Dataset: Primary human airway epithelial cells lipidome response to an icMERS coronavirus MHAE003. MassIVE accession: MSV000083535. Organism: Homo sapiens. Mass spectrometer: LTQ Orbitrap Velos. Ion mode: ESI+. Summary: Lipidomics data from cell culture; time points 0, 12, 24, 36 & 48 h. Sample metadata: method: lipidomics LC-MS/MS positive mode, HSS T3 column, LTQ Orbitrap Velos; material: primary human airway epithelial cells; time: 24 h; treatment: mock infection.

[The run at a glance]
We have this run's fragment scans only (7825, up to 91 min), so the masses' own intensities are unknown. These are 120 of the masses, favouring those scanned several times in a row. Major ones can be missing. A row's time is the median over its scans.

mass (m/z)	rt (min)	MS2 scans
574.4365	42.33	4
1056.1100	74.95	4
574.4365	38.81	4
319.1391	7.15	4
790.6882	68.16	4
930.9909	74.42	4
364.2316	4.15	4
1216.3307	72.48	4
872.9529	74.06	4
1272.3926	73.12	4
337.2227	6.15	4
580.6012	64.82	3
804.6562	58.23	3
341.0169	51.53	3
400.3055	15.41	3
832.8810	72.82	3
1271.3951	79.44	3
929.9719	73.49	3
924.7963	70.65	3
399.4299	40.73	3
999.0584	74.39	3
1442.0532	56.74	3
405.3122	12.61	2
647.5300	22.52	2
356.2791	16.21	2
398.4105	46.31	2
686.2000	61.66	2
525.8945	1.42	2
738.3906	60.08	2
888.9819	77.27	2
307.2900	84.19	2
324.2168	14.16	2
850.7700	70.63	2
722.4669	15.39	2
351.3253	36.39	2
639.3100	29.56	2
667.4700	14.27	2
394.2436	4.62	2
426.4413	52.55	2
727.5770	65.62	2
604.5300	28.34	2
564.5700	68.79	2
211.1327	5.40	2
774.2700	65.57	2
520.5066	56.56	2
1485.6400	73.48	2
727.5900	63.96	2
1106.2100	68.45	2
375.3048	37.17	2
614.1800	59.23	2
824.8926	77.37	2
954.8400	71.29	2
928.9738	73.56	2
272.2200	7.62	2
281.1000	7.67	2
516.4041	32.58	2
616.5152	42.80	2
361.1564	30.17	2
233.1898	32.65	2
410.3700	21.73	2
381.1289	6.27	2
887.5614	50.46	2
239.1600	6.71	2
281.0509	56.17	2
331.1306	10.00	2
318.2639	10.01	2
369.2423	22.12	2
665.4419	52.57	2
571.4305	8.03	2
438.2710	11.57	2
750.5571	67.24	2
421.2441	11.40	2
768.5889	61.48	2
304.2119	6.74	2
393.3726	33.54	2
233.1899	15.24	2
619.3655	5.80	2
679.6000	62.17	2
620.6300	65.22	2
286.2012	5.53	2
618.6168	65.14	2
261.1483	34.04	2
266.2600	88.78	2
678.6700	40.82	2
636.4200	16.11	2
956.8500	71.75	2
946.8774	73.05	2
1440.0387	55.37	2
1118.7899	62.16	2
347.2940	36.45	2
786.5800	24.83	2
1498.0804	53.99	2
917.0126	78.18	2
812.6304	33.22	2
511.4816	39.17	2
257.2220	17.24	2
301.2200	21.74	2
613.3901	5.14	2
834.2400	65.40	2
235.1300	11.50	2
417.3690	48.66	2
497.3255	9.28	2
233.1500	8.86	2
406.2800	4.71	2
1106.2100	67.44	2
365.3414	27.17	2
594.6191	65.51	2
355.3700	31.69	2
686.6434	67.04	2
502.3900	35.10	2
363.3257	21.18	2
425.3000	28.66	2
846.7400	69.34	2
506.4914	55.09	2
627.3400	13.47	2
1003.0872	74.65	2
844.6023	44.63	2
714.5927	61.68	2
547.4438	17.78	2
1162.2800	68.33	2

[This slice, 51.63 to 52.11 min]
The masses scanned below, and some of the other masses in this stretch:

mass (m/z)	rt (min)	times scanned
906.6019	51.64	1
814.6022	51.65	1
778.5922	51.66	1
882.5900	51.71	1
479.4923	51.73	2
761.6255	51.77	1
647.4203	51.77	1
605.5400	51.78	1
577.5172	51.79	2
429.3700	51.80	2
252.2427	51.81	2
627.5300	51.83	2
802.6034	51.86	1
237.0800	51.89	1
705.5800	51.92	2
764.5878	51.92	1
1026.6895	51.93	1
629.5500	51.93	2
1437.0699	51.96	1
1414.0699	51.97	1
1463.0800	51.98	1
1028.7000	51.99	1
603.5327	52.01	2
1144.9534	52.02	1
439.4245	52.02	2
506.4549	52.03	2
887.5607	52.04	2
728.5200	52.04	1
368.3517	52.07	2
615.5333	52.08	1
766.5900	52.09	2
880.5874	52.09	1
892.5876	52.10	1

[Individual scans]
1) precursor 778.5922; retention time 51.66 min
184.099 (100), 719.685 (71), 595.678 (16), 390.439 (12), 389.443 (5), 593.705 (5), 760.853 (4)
Ion formula probably C42H85NO9P+. A better scan would help confirm this.

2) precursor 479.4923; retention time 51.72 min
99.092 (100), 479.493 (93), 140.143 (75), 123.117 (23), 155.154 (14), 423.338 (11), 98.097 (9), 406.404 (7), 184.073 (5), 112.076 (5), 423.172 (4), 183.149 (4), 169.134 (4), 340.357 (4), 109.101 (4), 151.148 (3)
C31H63N2O+; most likely C31H62N2O as [M+H]+. No structure assigned. Estimated probability 0.90.
Structure candidates for C31H62N2O [M+H]+, most likely first: CCCCCCCCCCCCCCCCCCCCCC(=O)NC1CC(C)(C)NC(C)(C)C1 (in silico), p=0.18; none of these, p=0.82
Peak formulas, by exact mass: 98.097 = C6H12N+; 99.092 = C5H11N2+; 112.076 = C6H10NO+; 123.117 = C9H15+; 140.143 = C9H18N+; 155.154 = C9H19N2+; 169.134 = C9H17N2O+; 183.149 = C10H19N2O+; 340.357 = C22H46NO+; 406.404 = C27H52NO+ (loss of C4H11N); 479.493 = C31H63N2O+ (precursor)

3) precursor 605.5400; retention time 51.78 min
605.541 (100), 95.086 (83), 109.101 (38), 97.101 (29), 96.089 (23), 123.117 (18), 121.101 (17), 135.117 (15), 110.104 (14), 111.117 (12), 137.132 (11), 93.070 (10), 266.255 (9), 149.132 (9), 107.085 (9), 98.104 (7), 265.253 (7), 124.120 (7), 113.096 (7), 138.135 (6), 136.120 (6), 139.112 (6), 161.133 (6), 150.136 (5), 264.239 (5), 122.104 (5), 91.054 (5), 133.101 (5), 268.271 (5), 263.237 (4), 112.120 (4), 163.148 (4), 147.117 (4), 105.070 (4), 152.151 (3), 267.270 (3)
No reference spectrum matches. Ranked ion formulas (unconfirmed): C39H74O2P+, score 0.81; C41H69N2O+, score 0.10. Top candidate: [M+H]+ of C39H73O2P. Low-mass fragments fit 161.133 C12H17+, 149.132 C11H17+, 137.132 C10H17+, 135.117 C10H15+, 133.101 C10H13+, 123.117 C9H15+, 121.101 C9H13+, 111.117 C8H15+, 109.101 C8H13+, 107.085 C8H11+, 97.101 C7H13+, 95.086 C7H11+, 93.070 C7H9+, 91.054 C7H7+.

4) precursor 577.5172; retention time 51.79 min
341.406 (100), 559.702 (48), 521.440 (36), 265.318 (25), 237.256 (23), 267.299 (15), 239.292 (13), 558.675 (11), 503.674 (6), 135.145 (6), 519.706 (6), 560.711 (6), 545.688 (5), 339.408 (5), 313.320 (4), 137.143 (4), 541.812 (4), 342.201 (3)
Ion formula probably C37H69O4+.

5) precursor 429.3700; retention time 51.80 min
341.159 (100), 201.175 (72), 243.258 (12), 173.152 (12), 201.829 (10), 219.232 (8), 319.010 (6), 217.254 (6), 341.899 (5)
Likely siloxane background ion. A better scan would help confirm this. Estimated probability 0.93.

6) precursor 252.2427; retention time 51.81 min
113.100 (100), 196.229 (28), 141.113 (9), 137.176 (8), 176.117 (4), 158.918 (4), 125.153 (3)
Ion formula C15H30N3+; adduct and structure open. A better scan would help confirm this. Some main peaks are unassigned, so the spectrum may be mixed.

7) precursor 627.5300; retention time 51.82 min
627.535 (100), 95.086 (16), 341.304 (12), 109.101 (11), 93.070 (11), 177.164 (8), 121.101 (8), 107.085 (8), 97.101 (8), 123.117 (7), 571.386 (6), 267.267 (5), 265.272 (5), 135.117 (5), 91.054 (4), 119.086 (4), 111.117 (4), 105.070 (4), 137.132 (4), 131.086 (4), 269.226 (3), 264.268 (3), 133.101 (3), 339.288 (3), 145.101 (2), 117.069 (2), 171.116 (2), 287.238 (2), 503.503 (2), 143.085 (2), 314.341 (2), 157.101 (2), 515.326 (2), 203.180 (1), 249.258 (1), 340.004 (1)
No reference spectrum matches. Ranked ion formulas (unconfirmed): C41H71O4+, score 0.19. Low-mass fragments fit 171.116 C13H15+, 157.101 C12H13+, 145.101 C11H13+, 143.085 C11H11+, 137.132 C10H17+, 135.117 C10H15+, 133.101 C10H13+, 131.086 C10H11+, 123.117 C9H15+, 121.101 C9H13+, 119.086 C9H11+, 117.069 C9H9+, 111.117 C8H15+, 109.101 C8H13+, 107.085 C8H11+, 105.070 C8H9+, 97.101 C7H13+, 95.086 C7H11+, 93.070 C7H9+, 91.054 C7H7+.

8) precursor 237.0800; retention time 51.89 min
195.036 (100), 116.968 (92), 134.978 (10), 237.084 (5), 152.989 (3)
Likely inorganic or metal-containing ion. Estimated probability 0.93.

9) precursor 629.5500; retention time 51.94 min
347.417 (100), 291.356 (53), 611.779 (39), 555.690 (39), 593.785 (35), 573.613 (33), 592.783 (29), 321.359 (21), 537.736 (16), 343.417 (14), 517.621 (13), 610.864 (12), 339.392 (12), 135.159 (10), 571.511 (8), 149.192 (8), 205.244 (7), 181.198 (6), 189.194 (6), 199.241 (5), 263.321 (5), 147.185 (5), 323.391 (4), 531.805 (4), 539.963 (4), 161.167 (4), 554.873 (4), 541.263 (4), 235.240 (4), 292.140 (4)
Ion formula C41H73O4+; adduct and structure open. A better scan would help confirm this.

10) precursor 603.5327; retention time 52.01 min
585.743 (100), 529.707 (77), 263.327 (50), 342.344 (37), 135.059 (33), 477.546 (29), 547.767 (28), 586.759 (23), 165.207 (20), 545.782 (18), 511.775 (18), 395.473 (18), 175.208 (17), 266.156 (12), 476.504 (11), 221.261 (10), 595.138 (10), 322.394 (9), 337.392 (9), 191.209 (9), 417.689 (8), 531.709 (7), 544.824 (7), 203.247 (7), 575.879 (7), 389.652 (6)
Ion formula probably C39H71O4+. A better scan would help confirm this.

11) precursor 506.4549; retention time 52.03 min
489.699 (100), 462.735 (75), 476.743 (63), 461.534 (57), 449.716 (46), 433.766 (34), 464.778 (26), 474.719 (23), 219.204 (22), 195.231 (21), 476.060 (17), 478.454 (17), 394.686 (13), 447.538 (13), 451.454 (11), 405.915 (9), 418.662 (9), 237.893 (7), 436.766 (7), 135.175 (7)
Ion formula C32H60NO3+; adduct and structure open. A better scan would help confirm this.

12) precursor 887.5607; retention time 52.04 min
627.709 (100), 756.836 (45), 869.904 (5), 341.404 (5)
Ion formula probably C47H84O13P+. A better scan would help confirm this. Some main peaks are unassigned, so the spectrum may be mixed.

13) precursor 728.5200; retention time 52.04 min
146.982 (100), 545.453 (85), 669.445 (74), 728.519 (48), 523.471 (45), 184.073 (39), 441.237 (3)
C38H76NNaO8P+; most likely C38H76NO8P as [M+Na]+. No structure assigned. Estimated probability 0.89. Likely class: Glycerophospholipids.
Peak formulas, by exact mass: 146.982 = C2H5NaO4P+; 669.445 = C35H67NaO8P+ (loss of C3H9N); 728.519 = C38H76NNaO8P+ (precursor)

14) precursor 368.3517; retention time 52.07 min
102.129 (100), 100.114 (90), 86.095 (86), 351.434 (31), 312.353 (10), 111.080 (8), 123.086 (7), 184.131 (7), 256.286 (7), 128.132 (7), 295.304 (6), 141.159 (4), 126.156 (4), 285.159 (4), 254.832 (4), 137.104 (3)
Ion formula C23H46NO2+; adduct and structure open. Some main peaks are unassigned, so the spectrum may be mixed.

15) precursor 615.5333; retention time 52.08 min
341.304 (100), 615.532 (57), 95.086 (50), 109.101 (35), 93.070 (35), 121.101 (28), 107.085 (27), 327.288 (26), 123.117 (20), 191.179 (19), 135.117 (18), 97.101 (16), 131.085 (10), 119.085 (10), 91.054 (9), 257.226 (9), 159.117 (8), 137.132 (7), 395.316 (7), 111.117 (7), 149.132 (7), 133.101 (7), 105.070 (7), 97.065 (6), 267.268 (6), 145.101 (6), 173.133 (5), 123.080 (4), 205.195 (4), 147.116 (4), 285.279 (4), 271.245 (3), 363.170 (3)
Ion formula probably C40H71O4+. Estimated probability 0.87. Likely class: Glycerolipids.
Peak formulas, by exact mass: 91.054 = C7H7+; 93.070 = C7H9+; 95.086 = C7H11+; 97.065 = C6H9O+; 97.101 = C7H13+; 105.070 = C8H9+; 107.085 = C8H11+; 109.101 = C8H13+; 111.117 = C8H15+; 119.085 = C9H11+; 121.101 = C9H13+; 123.080 = C8H11O+; 123.117 = C9H15+; 131.085 = C10H11+; 133.101 = C10H13+; 135.117 = C10H15+; 137.132 = C10H17+; 145.101 = C11H13+; 149.132 = C11H17+; 159.117 = C12H15+; 173.133 = C13H17+; 191.179 = C14H23+; 257.226 = C19H29+; 267.268 = C18H35O+; 327.288 = C20H39O3+; 341.304 = C21H41O3+; 395.316 = C24H43O4+; 615.532 = C40H71O4+ (precursor)

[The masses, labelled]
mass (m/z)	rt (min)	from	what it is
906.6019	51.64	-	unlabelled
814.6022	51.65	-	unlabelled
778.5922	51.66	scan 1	tentatively C42H85NO9P+
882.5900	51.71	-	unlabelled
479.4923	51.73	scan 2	probably C31H62N2O [M+H]+
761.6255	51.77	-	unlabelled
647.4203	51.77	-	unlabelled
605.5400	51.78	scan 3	unlabelled
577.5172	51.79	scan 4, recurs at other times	tentatively C37H69O4+ (perhaps background, or a peak's tail)
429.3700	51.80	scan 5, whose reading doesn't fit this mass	unlabelled
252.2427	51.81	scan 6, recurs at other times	probably C15H30N3+ (the spectrum may be mixed) (perhaps background, or a peak's tail)
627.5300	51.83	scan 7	unlabelled
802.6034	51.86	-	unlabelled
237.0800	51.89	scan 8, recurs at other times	probably an inorganic or metal-containing ion (perhaps background, or a peak's tail)
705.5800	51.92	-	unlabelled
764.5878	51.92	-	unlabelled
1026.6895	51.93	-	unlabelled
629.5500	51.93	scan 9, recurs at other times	probably C41H73O4+ (perhaps background, or a peak's tail)
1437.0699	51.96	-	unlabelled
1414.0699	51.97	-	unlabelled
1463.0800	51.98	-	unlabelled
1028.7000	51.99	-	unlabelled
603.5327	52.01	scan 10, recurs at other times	tentatively C39H71O4+ (perhaps background, or a peak's tail)
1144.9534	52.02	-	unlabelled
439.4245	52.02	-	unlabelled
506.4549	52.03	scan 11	probably C32H60NO3+
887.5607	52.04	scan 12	tentatively C47H84O13P+ (the spectrum may be mixed)
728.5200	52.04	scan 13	probably C38H76NO8P [M+Na]+
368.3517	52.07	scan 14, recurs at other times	probably C23H46NO2+ (the spectrum may be mixed) (perhaps background, or a peak's tail)
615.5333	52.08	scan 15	tentatively C40H71O4+
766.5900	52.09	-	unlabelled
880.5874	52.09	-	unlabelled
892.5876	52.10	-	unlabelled